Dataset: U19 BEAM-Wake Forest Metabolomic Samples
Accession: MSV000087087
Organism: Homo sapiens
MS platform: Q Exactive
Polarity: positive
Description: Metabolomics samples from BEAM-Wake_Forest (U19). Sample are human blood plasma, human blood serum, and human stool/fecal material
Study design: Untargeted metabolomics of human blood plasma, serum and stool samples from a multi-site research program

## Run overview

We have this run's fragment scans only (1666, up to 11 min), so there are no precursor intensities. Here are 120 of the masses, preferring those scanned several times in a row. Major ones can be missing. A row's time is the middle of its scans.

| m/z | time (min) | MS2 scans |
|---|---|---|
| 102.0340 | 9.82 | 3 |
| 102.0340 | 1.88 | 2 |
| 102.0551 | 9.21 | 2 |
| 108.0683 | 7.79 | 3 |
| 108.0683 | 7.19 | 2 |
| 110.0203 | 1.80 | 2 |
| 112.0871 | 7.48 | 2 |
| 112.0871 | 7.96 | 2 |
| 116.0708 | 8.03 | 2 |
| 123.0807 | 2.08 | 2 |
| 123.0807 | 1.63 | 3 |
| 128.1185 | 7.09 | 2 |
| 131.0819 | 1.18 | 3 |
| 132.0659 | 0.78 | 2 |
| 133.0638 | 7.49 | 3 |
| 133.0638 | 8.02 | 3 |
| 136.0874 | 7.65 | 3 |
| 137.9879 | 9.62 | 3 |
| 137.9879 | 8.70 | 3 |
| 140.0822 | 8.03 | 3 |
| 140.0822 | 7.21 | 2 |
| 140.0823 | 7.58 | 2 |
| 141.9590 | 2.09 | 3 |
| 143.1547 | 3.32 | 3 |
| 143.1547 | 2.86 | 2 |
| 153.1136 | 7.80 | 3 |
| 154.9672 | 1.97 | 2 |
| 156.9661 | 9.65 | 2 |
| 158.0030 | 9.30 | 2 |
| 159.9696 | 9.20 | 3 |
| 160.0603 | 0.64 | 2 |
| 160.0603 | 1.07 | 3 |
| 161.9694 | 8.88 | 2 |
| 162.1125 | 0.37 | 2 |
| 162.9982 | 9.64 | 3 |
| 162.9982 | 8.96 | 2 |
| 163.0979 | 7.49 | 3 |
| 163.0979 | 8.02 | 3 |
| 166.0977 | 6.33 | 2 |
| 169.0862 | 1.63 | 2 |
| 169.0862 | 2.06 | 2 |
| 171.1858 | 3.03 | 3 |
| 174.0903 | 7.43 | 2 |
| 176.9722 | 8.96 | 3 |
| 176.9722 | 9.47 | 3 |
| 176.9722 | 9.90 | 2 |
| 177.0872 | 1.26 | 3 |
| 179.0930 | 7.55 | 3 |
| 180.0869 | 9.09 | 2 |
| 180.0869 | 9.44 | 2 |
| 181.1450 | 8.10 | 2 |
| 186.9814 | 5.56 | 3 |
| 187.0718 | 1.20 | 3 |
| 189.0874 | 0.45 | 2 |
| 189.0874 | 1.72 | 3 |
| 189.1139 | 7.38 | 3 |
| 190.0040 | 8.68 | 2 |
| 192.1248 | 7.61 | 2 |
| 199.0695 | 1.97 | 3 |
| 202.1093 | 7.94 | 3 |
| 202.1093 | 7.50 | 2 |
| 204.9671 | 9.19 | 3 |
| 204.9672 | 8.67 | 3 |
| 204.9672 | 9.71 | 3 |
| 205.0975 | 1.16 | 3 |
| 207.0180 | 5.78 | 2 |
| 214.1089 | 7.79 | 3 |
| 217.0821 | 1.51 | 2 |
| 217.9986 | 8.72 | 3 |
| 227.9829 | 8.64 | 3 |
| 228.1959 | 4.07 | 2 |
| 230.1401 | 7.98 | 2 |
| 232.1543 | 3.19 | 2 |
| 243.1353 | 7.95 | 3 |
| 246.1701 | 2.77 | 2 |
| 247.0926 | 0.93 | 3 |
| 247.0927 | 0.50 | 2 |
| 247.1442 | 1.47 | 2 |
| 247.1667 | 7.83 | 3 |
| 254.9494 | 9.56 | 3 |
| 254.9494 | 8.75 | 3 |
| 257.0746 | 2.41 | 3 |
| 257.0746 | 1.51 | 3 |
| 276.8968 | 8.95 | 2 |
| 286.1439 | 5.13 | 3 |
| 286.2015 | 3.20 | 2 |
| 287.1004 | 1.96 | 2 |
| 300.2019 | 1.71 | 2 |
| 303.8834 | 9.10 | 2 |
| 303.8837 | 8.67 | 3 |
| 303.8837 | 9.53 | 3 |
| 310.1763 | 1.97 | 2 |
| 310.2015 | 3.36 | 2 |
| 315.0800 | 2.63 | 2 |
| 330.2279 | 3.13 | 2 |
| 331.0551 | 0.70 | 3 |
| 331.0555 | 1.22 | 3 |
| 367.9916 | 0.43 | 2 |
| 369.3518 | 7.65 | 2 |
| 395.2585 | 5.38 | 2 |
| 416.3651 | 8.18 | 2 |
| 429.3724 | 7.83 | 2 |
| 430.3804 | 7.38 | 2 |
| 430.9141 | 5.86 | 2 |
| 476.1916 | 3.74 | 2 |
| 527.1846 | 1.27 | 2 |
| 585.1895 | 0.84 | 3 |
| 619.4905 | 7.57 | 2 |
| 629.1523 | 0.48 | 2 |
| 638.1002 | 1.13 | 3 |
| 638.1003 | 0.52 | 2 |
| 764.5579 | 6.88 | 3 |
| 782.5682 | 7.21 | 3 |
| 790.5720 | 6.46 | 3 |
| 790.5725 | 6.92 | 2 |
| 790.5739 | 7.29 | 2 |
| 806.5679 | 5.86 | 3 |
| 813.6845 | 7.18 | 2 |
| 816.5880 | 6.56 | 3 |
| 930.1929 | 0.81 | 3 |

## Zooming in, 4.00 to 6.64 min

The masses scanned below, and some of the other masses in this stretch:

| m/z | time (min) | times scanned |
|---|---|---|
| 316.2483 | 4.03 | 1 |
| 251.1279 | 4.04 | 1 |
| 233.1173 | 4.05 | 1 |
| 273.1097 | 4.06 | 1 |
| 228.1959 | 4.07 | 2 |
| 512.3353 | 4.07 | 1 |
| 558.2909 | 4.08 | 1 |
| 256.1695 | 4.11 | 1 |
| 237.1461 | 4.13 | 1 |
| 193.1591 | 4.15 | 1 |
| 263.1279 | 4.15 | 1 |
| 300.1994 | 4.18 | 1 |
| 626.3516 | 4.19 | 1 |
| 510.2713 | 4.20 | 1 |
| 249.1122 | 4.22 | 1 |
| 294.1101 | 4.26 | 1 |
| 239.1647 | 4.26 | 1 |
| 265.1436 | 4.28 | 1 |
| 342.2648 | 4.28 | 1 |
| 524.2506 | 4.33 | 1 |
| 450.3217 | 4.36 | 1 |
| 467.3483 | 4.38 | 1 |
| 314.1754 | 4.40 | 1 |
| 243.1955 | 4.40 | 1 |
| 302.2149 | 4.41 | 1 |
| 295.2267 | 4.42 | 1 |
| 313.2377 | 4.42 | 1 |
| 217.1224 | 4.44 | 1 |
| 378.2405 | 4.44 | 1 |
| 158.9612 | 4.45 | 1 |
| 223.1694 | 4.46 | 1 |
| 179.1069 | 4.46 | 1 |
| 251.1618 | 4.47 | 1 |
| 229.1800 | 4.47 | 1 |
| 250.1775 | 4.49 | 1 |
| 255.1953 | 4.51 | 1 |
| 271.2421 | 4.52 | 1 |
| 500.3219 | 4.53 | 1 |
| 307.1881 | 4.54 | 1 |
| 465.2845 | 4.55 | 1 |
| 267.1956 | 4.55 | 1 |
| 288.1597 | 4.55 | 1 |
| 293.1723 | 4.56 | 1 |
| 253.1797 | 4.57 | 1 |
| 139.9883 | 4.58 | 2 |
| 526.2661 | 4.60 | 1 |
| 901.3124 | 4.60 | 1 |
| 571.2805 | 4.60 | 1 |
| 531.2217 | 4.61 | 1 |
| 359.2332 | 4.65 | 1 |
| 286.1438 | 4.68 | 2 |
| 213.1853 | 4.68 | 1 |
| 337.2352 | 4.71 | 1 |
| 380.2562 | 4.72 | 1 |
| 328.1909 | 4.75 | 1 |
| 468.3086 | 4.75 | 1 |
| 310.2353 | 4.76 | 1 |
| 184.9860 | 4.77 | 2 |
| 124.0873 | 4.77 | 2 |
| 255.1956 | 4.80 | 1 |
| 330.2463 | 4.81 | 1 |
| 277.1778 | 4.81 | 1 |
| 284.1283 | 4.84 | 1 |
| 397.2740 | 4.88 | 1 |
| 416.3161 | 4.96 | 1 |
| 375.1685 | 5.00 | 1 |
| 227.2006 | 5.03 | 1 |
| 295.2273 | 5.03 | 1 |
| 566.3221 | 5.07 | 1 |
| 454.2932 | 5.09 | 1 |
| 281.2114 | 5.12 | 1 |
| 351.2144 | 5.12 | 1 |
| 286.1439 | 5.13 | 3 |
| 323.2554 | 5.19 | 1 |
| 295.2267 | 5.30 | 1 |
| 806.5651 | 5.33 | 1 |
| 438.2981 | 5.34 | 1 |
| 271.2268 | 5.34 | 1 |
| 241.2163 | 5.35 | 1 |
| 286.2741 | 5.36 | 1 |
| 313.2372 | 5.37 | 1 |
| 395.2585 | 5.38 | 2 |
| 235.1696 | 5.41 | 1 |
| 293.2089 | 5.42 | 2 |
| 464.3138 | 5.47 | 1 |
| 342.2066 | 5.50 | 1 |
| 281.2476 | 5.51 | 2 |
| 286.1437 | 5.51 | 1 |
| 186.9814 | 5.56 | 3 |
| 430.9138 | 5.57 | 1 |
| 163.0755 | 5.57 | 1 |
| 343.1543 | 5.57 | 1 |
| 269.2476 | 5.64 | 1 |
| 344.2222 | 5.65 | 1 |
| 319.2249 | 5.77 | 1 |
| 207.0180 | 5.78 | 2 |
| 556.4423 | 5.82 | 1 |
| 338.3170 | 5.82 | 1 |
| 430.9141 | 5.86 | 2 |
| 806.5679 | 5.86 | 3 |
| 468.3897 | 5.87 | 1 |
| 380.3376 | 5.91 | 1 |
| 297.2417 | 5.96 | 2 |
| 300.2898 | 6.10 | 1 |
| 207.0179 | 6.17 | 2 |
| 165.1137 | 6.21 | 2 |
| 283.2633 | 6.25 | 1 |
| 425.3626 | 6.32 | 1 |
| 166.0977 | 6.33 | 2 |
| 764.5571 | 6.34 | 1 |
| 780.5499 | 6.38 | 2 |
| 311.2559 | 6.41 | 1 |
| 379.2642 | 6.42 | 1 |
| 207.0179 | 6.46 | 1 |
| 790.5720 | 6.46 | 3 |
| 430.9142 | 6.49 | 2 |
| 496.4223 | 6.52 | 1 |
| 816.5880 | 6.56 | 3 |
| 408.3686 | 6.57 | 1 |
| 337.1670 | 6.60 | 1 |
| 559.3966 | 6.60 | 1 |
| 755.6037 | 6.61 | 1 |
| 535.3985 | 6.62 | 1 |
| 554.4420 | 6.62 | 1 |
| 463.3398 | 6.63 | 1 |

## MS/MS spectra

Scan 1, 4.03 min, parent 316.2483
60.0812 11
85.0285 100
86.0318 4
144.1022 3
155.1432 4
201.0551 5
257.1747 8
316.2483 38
C17H33NO4, seen as [M+H]+: CAR 10:0. Compound class: acylcarnitine.
Peak assignments: 60.0812 = C3H10N+ | 85.0285 = C4H5O2+ | 144.1022 = C7H14NO2+ | 155.1432 = C10H19O+ | 257.1747 = C14H25O4+ | 316.2483 = C17H34NO4+ (precursor)

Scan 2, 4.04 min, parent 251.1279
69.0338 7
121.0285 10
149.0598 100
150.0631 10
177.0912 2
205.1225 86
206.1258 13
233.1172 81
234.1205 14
C14H19O4+; most likely C14H18O4 as [M+H]+. No structure assigned. Confidence 0.99. Class: Organooxygen compounds.
Candidates for C14H18O4 [M+H]+, with the chance of each: 5-(4-ethoxyphenyl)-3-methyl-5-oxopentanoic acid, CCOc1ccc(C(=O)CC(C)CC(=O)O)cc1, p=0.22 | 6-(4-ethoxyphenyl)-6-oxohexanoic acid, CCOc1ccc(C(=O)CCCCC(=O)O)cc1, p=0.17 | something else, p=0.61
Peak assignments: 69.0338 = C4H5O+ | 121.0285 = C7H5O2+ | 149.0598 = C9H9O2+ | 205.1225 = C13H17O2+ | 233.1172 = C14H17O3+

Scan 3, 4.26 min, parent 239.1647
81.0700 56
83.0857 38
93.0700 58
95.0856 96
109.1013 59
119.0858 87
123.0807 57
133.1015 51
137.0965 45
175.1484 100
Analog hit: FA 13:1;O2 | [M+H-H2O]+ | delta +12.0000 | +C. (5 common, 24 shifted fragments) Ion formula C14H23O3+. The scaffold is a hypothesis.
Peak assignments: 81.0700 = C6H9+ | 83.0857 = C6H11+ | 93.0700 = C7H9+ | 95.0856 = C7H11+ | 109.1013 = C8H13+ | 119.0858 = C9H11+ | 123.0807 = C8H11O+ | 133.1015 = C10H13+ | 137.0965 = C9H13O+ | 175.1484 = C13H19+

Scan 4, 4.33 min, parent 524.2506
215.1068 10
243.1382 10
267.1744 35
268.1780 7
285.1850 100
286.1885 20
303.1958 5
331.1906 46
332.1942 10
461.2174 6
C26H38NO10+; most likely C26H34O10 as [M+NH4]+. No structure assigned. Confidence 0.89. Class: Prenol lipids.
Peak assignments: 215.1068 = C14H15O2+ | 243.1382 = C16H19O2+ | 267.1744 = C19H23O+ | 285.1850 = C19H25O2+ | 303.1958 = C19H27O3+ | 331.1906 = C20H27O4+ | 461.2174 = C25H33O8+

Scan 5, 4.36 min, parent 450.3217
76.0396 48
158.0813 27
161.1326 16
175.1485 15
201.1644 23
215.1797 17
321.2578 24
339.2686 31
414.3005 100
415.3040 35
Putatively Glycoursodeoxycholic acid (C26H43NO5, [M+H]+): C1CC2C(C(O)CC3CC(O)CCC32C)C2CCC(C(C)CCC(=O)NCC(=O)O)C12C. Compound class: Steroids and steroid derivatives.
Peak assignments: 76.0396 = C2H6NO2+ | 158.0813 = C7H12NO3+ (*C(C)CCC(=O)NCC(=O)O) | 161.1326 = C12H17+ | 175.1485 = C13H19+ | 201.1644 = C15H21+ | 215.1797 = C16H23+ | 321.2578 = C24H33+ | 339.2686 = C24H35O+ | 414.3005 = C26H40NO3+

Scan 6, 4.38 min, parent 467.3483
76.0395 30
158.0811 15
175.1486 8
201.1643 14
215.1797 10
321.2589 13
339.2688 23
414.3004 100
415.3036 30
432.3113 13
Comes out with scan 5, and together they fit one molecule, C26H43NO5, as [M+H]+ there and [M+NH4]+ here. [M+NH4]+ of C26H43NO5; probably Glycoursodeoxycholic acid, CC(CCC(=O)NCC(=O)O)C1CCC2C3C(O)CC4CC(O)CCC4(C)C3CCC12C or a near isomer. Confidence 0.82. Class: Steroids and steroid derivatives.
Peak assignments: 76.0395 = C2H6NO2+ | 158.0811 = C7H12NO3+ | 175.1486 = C13H19+ | 201.1643 = C15H21+ | 215.1797 = C16H23+ | 321.2589 = C24H33+ | 339.2688 = C24H35O+ | 414.3004 = C26H40NO3+ | 432.3113 = C26H42NO4+

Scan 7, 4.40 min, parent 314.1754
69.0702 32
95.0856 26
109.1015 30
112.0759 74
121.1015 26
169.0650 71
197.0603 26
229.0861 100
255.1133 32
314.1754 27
Ion formula probably C19H24NO3+. Confidence 0.80.
Peak assignments: 69.0702 = C5H9+ | 95.0856 = C7H11+ | 109.1015 = C8H13+ | 112.0759 = C6H10NO+ | 121.1015 = C9H13+ | 169.0650 = C12H9O+ | 197.0603 = C13H9O2+ | 229.0861 = C14H13O3+ | 314.1754 = C19H24NO3+ (precursor)

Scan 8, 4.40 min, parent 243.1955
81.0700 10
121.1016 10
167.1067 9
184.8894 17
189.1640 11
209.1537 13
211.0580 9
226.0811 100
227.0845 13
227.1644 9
Ion formula probably C14H27O3+. This spectrum alone may not be enough to confirm it. Some main peaks are unassigned, so the spectrum may be mixed.

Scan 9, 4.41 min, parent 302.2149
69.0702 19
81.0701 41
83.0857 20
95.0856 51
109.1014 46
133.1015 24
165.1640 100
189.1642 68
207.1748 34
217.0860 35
Ion formula probably C16H32NO2S+. Confidence 0.81.
Peak assignments: 69.0702 = C5H9+ | 81.0701 = C6H9+ | 83.0857 = C6H11+ | 95.0856 = C7H11+ | 109.1014 = C8H13+ | 133.1015 = C10H13+ | 165.1640 = C12H21+ | 189.1642 = C14H21+ | 207.1748 = C14H23O+

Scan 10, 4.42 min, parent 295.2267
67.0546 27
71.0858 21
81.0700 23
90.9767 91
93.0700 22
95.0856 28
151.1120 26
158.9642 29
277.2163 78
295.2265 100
C18H31O3+; most likely C18H30O3 as [M+H]+. No structure assigned. Confidence 0.83.
Peak assignments: 67.0546 = C5H7+ | 71.0858 = C5H11+ | 81.0700 = C6H9+ | 93.0700 = C7H9+ | 95.0856 = C7H11+ | 151.1120 = C10H15O+ | 277.2163 = C18H29O2+ | 295.2265 = C18H31O3+ (precursor)

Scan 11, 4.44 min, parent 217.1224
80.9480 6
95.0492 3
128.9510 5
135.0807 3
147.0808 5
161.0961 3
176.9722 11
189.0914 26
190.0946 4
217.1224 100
Composition C14H17O2+; not identified further. Another ion of the same compound would help confirm this. Confidence 0.96.
Peak assignments: 95.0492 = C6H7O+ | 135.0807 = C9H11O+ | 147.0808 = C10H11O+ | 161.0961 = C11H13O+ | 189.0914 = C12H13O2+ | 217.1224 = C14H17O2+ (precursor)

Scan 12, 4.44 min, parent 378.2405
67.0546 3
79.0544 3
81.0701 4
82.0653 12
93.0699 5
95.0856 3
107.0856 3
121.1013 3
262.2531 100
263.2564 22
Composition C18H37NO5P+; not identified further. Some main peaks are unassigned, so the spectrum may be mixed.

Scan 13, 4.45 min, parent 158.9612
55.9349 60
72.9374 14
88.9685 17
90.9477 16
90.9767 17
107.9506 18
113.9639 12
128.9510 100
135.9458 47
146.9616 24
Likely inorganic or metal-containing ion. Confidence 0.80.

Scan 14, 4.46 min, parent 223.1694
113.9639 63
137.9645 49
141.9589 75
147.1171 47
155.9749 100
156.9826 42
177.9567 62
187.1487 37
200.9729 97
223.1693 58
Ion formula probably C14H23O2+. Some main peaks are unassigned, so the spectrum may be mixed.

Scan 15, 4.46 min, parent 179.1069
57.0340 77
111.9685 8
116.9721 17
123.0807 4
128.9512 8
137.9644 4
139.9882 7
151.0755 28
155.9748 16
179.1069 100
C11H15O2+; most likely C11H14O2 as [M+H]+. No structure assigned. Confidence 0.88.
Candidates for C11H14O2 [M+H]+, with the chance of each: 1-(4-ethoxyphenyl)propan-1-one, CCOc1ccc(C(=O)CC)cc1, p=0.30 | something else, p=0.70
Peak assignments: 57.0340 = C3H5O+ | 123.0807 = C8H11O+ | 151.0755 = C9H11O2+ | 179.1069 = C11H15O2+ (precursor)

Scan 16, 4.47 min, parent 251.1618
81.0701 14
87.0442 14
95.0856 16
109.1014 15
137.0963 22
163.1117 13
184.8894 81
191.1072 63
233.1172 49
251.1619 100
Composition C13H24NaO3+; not identified further. Another ion of the same compound would help confirm this.

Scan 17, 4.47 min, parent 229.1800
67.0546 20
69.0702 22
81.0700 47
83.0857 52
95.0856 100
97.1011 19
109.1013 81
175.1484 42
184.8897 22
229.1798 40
Composition C13H25O3+; not identified further. Confidence 1.00.
Peak assignments: 67.0546 = C5H7+ | 69.0702 = C5H9+ | 81.0700 = C6H9+ | 83.0857 = C6H11+ | 95.0856 = C7H11+ | 97.1011 = C7H13+ | 109.1013 = C8H13+ | 175.1484 = C13H19+ | 229.1798 = C13H25O3+ (precursor)

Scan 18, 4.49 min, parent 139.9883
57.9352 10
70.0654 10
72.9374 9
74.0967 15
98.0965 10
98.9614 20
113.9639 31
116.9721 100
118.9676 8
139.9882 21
Likely inorganic or metal-containing ion. Confidence 0.80.

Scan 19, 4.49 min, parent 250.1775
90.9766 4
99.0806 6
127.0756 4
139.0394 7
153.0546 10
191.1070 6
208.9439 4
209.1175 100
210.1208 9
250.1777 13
Composition C13H25NNaO2+; not identified further. Another ion of the same compound would help confirm this. Some main peaks are unassigned, so the spectrum may be mixed.

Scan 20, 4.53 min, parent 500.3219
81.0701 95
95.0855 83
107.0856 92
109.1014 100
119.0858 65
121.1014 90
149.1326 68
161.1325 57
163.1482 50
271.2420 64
C26H46NO8+; most likely C26H42O8 as [M+NH4]+. No structure assigned. Confidence 0.96.
Peak assignments: 81.0701 = C6H9+ | 95.0855 = C7H11+ | 107.0856 = C8H11+ | 109.1014 = C8H13+ | 119.0858 = C9H11+ | 121.1014 = C9H13+ | 149.1326 = C11H17+ | 161.1325 = C12H17+ | 163.1482 = C12H19+ | 271.2420 = C20H31+

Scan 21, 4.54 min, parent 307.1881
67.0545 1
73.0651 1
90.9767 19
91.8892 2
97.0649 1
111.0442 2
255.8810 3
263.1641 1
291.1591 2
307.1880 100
Composition C16H28NaO4+; not identified further. Another ion of the same compound would help confirm this.

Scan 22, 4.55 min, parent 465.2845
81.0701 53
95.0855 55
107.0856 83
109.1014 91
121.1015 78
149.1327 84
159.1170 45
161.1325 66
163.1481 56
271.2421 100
Appears at about the same time as scan 20, and together they fit one molecule, C26H42O8, as [M+NH4]+ there and [M+H-H2O]+ here. The ion is then C26H41O7+.
Peak assignments: 81.0701 = C6H9+ | 95.0855 = C7H11+ | 107.0856 = C8H11+ | 109.1014 = C8H13+ | 121.1015 = C9H13+ | 149.1327 = C11H17+ | 159.1170 = C12H15+ | 161.1325 = C12H17+ | 163.1481 = C12H19+ | 271.2421 = C20H31+

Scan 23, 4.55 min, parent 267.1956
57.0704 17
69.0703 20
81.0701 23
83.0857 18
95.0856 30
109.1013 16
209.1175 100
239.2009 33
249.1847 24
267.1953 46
Ion formula probably C16H27O3+. Confidence 0.89.
Peak assignments: 57.0704 = C4H9+ | 69.0703 = C5H9+ | 81.0701 = C6H9+ | 83.0857 = C6H11+ | 95.0856 = C7H11+ | 109.1013 = C8H13+ | 209.1175 = C12H17O3+ | 239.2009 = C15H27O2+ | 249.1847 = C16H25O2+ | 267.1953 = C16H27O3+ (precursor)

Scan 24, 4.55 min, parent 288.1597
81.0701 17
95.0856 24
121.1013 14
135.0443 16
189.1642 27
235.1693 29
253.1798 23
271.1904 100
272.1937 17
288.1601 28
Ion formula probably C17H22NO3+. Some main peaks are unassigned, so the spectrum may be mixed.

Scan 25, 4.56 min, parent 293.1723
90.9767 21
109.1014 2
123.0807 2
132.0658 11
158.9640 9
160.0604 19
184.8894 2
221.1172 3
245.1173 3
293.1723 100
Ion formula probably C15H26NaO4+. Another ion of the same compound would help confirm this.

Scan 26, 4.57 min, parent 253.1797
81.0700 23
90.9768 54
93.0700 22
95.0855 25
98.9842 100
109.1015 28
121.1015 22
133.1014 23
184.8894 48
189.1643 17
Composition C15H25O3+; not identified further. Confidence 1.00.
Peak assignments: 81.0700 = C6H9+ | 93.0700 = C7H9+ | 95.0855 = C7H11+ | 109.1015 = C8H13+ | 121.1015 = C9H13+ | 133.1014 = C10H13+ | 189.1643 = C14H21+

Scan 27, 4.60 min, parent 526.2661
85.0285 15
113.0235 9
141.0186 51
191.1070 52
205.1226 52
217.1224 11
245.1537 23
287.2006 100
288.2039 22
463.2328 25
C26H40NO10+; most likely C26H36O10 as [M+NH4]+. No structure assigned. Confidence 0.88. Class: Prenol lipids.
Peak assignments: 85.0285 = C4H5O2+ | 113.0235 = C5H5O3+ | 141.0186 = C6H5O4+ | 191.1070 = C12H15O2+ | 205.1226 = C13H17O2+ | 217.1224 = C14H17O2+ | 245.1537 = C16H21O2+ | 287.2006 = C19H27O2+ | 463.2328 = C25H35O8+

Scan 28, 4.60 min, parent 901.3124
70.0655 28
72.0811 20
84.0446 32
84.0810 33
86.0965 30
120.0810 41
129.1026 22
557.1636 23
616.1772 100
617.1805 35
Small ions: 129.1026 C6H13N2O+, 120.0810 C8H10N+, 86.0965 C5H12N+, 84.0810 C5H10N+, 84.0446 C4H6NO+, 72.0811 C4H10N+, 70.0655 C4H8N+. Often a marker: 120.0810 (phenylalanine immonium), 86.0965 (leucine or isoleucine immonium), 84.0810 (lysine or pipecolate immonium); isomers are possible. Formula: undetermined. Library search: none.

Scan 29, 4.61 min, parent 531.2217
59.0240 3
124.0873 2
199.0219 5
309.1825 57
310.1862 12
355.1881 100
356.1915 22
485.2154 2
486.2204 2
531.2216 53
Comes out with scan 27, and the two masses fit one molecule, C26H36O10, as [M+NH4]+ there and [M+Na]+ here. That would make the ion C26H36NaO10+.
Peak assignments: 199.0219 = C6H8NaO6+ | 309.1825 = C19H26NaO2+ | 355.1881 = C20H28NaO4+ | 531.2216 = C26H36NaO10+ (precursor)

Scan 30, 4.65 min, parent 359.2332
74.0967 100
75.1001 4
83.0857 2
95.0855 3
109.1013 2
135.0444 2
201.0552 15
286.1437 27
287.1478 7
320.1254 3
C21H31N2O3+; most likely C21H30N2O3 as [M+H]+. No structure assigned. Confidence 0.78.
Peak assignments: 74.0967 = C4H12N+ | 201.0552 = C12H9O3+ | 286.1437 = C17H20NO3+

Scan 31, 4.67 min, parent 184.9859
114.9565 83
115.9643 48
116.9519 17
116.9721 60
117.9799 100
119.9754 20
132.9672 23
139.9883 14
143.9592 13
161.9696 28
Likely inorganic or metal-containing ion. Confidence 0.80.

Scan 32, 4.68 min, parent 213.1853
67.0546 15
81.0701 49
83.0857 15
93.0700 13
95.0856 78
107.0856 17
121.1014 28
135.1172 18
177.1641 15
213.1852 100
C13H25O2+; most likely C13H24O2 as [M+H]+. No structure assigned. Confidence 0.91.
Peak assignments: 67.0546 = C5H7+ | 81.0701 = C6H9+ | 83.0857 = C6H11+ | 93.0700 = C7H9+ | 95.0856 = C7H11+ | 107.0856 = C8H11+ | 135.1172 = C10H15+ | 177.1641 = C13H21+ | 213.1852 = C13H25O2+ (precursor)

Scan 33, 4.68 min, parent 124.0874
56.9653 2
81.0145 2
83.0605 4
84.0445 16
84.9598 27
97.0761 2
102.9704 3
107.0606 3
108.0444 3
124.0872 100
Ion formula probably C6H10N3+. This spectrum alone may not be enough to confirm it.

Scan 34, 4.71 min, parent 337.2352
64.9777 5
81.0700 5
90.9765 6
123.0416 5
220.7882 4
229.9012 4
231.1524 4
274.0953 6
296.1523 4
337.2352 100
Ion formula probably C18H34NaO4+. A better scan would help confirm this.

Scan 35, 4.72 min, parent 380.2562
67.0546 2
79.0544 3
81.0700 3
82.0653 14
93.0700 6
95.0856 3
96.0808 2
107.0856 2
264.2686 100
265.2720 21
Likely the lipid SPBP 18:1;O2 (C18H38NO5P, [M+H]+). Some main peaks are unassigned, so the spectrum may be mixed.

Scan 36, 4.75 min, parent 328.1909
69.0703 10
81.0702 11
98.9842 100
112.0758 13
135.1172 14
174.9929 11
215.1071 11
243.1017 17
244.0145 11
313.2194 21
Ion formula probably C20H26NO3+. Some main peaks are unassigned, so the spectrum may be mixed.

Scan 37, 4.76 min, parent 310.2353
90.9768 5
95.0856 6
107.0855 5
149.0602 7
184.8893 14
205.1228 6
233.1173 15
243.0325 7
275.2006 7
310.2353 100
Composition C16H33NNaO3+; not identified further. Another ion of the same compound would help confirm this.

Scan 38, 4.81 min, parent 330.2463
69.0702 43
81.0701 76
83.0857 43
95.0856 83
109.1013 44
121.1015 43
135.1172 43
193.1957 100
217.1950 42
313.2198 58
Level 4: C18H35NO2S | [M+H]+.
Peak assignments: 69.0702 = C5H9+ | 81.0701 = C6H9+ | 83.0857 = C6H11+ | 95.0856 = C7H11+ | 109.1013 = C8H13+ | 121.1015 = C9H13+ | 135.1172 = C10H15+ | 193.1957 = C14H25+ | 217.1950 = C16H25+ | 313.2198 = C18H33O2S+

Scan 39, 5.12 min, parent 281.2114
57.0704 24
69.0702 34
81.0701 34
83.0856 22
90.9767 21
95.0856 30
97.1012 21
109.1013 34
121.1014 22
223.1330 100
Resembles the [M+H-H2O]+ spectrum of FA 16:1 (m/z 237.2213); the precursor differs by +CO2. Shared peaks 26, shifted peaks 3. Ion formula C17H29O3+. The formula is firmer than the structure.
Peak assignments: 57.0704 = C4H9+ | 69.0702 = C5H9+ | 81.0701 = C6H9+ | 83.0856 = C6H11+ | 95.0856 = C7H11+ | 97.1012 = C7H13+ | 109.1013 = C8H13+ | 121.1014 = C9H13+ | 223.1330 = C13H19O3+

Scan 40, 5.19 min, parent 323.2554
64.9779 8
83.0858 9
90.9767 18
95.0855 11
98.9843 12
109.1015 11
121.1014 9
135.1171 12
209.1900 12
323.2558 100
Small ions: 121.1014 C9H13+, 109.1015 C8H13+, 95.0855 C7H11+, 83.0858 C6H11+. Formula: undetermined. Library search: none.

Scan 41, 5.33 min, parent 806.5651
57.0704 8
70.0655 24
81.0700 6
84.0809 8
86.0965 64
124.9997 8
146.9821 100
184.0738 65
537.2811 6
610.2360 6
Ion formula probably C44H82NNaO8P+. Confidence 0.60. Class: Glycerophospholipids.
Peak assignments: 57.0704 = C4H9+ | 70.0655 = C4H8N+ | 81.0700 = C6H9+ | 84.0809 = C5H10N+ | 86.0965 = C5H12N+ | 146.9821 = C2H5NaO4P+

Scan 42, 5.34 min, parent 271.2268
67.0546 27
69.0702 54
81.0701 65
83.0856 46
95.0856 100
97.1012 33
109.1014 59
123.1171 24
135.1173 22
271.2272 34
Composition C16H31O3+; not identified further. Confidence 0.97.
Peak assignments: 67.0546 = C5H7+ | 69.0702 = C5H9+ | 81.0701 = C6H9+ | 83.0856 = C6H11+ | 95.0856 = C7H11+ | 97.1012 = C7H13+ | 109.1014 = C8H13+ | 123.1171 = C9H15+ | 135.1173 = C10H15+ | 271.2272 = C16H31O3+ (precursor)

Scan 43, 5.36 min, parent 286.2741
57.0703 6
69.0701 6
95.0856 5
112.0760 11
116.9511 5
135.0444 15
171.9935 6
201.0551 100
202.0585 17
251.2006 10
Ion formula probably C17H36NO2+. Some main peaks are unassigned, so the spectrum may be mixed.

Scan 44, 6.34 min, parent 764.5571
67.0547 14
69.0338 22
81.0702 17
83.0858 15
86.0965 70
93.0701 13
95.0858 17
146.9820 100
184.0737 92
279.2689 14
Ion formula probably C42H80NNaO7P+. Confidence 0.85. Class: Glycerophospholipids.
Peak assignments: 67.0547 = C5H7+ | 69.0338 = C4H5O+ | 81.0702 = C6H9+ | 83.0858 = C6H11+ | 86.0965 = C5H12N+ | 93.0701 = C7H9+ | 95.0858 = C7H11+ | 146.9820 = C2H5NaO4P+ | 279.2689 = C19H35O+

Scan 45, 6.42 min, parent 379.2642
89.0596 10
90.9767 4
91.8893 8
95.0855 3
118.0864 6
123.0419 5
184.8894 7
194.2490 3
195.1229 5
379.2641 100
Small ions: 118.0864 C5H12NO2+, 95.0855 C7H11+, 89.0596 C4H9O2+. Often a marker: 89.0596 (polyethylene glycol unit); isomers are possible. Formula: undetermined. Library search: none.

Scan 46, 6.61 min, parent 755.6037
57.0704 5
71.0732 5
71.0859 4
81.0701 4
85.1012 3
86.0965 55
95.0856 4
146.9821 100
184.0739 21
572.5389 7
C41H85N2NaO6P+; most likely C41H85N2O6P as [M+Na]+. No structure assigned. Confidence 0.87. Class: Sphingolipids.
Peak assignments: 57.0704 = C4H9+ | 86.0965 = C5H12N+ | 95.0856 = C7H11+ | 146.9821 = C2H5NaO4P+ | 572.5389 = C36H71NNaO2+

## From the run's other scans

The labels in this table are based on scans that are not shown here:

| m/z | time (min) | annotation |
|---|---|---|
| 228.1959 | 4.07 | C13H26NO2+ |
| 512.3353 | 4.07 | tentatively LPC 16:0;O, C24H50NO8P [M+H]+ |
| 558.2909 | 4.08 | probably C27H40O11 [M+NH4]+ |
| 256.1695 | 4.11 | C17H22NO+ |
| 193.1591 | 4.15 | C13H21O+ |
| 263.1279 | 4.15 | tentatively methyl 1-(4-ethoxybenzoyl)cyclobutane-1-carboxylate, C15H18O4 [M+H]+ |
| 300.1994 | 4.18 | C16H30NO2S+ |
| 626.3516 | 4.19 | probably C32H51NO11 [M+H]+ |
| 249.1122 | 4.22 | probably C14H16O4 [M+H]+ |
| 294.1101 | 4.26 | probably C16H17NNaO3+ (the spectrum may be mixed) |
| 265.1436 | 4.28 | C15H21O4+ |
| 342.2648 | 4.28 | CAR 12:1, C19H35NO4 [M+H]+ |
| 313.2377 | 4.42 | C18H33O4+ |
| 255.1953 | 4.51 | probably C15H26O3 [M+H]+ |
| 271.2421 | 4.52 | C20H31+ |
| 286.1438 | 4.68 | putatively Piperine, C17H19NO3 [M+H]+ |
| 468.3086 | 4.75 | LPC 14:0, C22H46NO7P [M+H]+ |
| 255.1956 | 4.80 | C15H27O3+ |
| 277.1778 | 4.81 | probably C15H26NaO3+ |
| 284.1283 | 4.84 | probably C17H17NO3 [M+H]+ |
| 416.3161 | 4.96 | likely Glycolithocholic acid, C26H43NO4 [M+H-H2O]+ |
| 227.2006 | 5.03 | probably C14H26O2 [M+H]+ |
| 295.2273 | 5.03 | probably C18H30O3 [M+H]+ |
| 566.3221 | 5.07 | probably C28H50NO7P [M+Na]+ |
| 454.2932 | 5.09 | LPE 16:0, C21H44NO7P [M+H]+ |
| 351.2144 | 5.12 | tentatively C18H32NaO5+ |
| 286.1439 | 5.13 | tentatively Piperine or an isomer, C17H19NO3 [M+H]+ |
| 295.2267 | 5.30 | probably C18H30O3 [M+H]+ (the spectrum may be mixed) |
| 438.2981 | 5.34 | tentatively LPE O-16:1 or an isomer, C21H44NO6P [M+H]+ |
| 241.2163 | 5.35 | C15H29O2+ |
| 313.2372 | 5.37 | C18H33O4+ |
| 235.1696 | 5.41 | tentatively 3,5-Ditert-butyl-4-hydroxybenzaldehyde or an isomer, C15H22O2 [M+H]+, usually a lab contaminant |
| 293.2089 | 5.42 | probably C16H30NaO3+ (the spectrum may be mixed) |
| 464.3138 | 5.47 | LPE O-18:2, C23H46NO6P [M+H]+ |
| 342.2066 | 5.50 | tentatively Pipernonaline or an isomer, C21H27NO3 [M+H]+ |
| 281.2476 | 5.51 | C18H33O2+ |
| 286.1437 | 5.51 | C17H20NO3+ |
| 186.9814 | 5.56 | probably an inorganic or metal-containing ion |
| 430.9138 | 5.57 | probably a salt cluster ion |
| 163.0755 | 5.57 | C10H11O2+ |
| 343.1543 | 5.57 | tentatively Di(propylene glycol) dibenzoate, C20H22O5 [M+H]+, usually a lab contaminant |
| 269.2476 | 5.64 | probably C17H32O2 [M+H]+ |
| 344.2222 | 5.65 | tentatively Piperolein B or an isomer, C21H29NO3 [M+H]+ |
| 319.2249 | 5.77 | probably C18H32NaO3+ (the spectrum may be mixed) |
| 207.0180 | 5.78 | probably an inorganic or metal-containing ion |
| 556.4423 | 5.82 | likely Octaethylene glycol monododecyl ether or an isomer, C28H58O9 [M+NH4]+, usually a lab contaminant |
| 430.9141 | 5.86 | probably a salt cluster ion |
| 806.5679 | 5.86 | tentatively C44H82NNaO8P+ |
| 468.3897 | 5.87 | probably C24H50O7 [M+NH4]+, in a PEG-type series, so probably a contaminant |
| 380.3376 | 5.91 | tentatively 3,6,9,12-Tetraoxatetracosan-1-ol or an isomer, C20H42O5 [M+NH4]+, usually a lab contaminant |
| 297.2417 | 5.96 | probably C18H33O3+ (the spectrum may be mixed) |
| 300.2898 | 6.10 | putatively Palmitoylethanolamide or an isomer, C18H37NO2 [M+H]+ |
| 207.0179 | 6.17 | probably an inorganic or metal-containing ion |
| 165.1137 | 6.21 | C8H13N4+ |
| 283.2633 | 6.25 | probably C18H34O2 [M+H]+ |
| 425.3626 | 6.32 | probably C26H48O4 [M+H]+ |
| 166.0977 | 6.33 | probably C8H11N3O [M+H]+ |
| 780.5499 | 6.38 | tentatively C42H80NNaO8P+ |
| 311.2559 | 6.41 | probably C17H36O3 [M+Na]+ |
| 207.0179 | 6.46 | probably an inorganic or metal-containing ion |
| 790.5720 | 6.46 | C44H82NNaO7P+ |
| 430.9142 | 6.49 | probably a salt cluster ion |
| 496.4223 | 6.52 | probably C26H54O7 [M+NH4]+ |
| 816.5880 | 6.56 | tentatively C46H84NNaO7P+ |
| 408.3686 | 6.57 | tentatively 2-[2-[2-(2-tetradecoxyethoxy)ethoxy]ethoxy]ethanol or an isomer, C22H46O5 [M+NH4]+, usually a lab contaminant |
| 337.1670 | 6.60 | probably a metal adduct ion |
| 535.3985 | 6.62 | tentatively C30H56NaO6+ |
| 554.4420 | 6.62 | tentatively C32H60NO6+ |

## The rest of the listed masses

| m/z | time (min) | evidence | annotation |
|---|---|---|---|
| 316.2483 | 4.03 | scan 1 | putatively CAR 10:0, C17H33NO4 [M+H]+ |
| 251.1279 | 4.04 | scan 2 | probably C14H18O4 [M+H]+ |
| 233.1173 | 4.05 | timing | probably [M+H-H2O]+ of the molecule that gives 251.1279 (C14H18O4) |
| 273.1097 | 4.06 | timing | probably [M+Na]+ of the molecule that gives 251.1279 (C14H18O4) |
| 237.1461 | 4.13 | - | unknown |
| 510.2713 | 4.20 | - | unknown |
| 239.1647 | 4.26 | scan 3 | C14H23O3+ |
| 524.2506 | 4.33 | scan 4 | probably C26H34O10 [M+NH4]+ |
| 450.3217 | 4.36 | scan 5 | putatively Glycoursodeoxycholic acid, C26H43NO5 [M+H]+ |
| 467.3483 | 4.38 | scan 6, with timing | probably [M+NH4]+ of the molecule that gives 450.3217 (putatively Glycoursodeoxycholic acid) |
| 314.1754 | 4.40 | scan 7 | tentatively C19H24NO3+ |
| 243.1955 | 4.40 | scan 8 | tentatively C14H27O3+ (the spectrum may be mixed) |
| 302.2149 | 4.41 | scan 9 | tentatively C16H32NO2S+ |
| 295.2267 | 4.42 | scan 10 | probably C18H30O3 [M+H]+ |
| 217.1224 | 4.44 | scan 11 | probably C14H17O2+ |
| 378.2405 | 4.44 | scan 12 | probably C18H37NO5P+ (the spectrum may be mixed) |
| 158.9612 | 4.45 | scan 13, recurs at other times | probably an inorganic or metal-containing ion (perhaps background, or a peak's tail) |
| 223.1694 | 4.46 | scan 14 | tentatively C14H23O2+ (the spectrum may be mixed) |
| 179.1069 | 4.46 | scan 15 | probably C11H14O2 [M+H]+ |
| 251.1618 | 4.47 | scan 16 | probably C13H24NaO3+ |
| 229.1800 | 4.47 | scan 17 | C13H25O3+ |
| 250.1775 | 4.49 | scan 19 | probably C13H25NNaO2+ (the spectrum may be mixed) |
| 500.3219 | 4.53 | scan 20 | probably C26H42O8 [M+NH4]+ |
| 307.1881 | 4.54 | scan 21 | probably C16H28NaO4+ |
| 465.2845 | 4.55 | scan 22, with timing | probably [M+H-H2O]+ of the molecule that gives 500.3219 (C26H42O8) |
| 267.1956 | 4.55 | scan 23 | tentatively C16H27O3+ |
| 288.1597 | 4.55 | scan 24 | tentatively C17H22NO3+ (the spectrum may be mixed) |
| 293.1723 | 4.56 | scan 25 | tentatively C15H26NaO4+ |
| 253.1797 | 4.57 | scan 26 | C15H25O3+ |
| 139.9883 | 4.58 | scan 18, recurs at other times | probably an inorganic or metal-containing ion (perhaps background, or a peak's tail) |
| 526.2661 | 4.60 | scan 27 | probably C26H36O10 [M+NH4]+ |
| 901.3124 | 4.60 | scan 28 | unknown |
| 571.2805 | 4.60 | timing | probably [2M+H]+ of the molecule that gives 286.1438 (putatively Piperine) |
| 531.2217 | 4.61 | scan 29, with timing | probably [M+Na]+ of the molecule that gives 526.2661 (C26H36O10) |
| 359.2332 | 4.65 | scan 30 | probably C21H30N2O3 [M+H]+ |
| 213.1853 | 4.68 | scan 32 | probably C13H24O2 [M+H]+ |
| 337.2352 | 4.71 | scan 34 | tentatively C18H34NaO4+ |
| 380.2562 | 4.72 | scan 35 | likely SPBP 18:1;O2, C18H38NO5P [M+H]+ (the spectrum may be mixed) |
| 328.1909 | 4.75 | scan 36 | tentatively C20H26NO3+ (the spectrum may be mixed) |
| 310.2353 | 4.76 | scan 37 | probably C16H33NNaO3+ |
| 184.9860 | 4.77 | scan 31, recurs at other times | probably an inorganic or metal-containing ion (perhaps background, or a peak's tail) |
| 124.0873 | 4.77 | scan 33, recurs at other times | tentatively C6H10N3+ (perhaps background, or a peak's tail) |
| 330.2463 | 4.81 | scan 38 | probably C18H35NO2S [M+H]+ |
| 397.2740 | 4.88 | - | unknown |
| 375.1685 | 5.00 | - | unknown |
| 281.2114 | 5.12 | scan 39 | C17H29O3+ |
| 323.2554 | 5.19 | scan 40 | unknown |
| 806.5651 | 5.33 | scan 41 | tentatively C44H82NNaO8P+ |
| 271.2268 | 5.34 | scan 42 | C16H31O3+ |
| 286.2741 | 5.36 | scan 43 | tentatively C17H36NO2+ (the spectrum may be mixed) |
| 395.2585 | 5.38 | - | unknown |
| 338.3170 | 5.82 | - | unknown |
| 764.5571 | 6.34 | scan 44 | tentatively C42H80NNaO7P+ |
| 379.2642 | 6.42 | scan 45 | unknown |
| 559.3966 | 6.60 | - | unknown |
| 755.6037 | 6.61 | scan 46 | probably C41H85N2O6P [M+Na]+ |
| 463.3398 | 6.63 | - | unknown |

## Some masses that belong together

- At 4.04 min, 3 masses probably come from one molecule, C14H18O4: 251.1279 [M+H]+, 273.1097 [M+Na]+ and 233.1173 [M+H-H2O]+.
- At 4.36 min, 2 masses probably come from one molecule, putatively Glycoursodeoxycholic acid (C26H43NO5): 450.3217 [M+H]+ and 467.3483 [M+NH4]+.
- At 4.53 min, 2 masses probably come from one molecule, C26H42O8: 500.3219 [M+NH4]+ and 465.2845 [M+H-H2O]+.
- At 4.60 min, 2 masses probably come from one molecule, C26H36O10: 526.2661 [M+NH4]+ and 531.2217 [M+Na]+.
- At 4.68 min, 2 masses probably come from one molecule, putatively Piperine (C17H19NO3): 286.1438 [M+H]+ and 571.2805 [2M+H]+.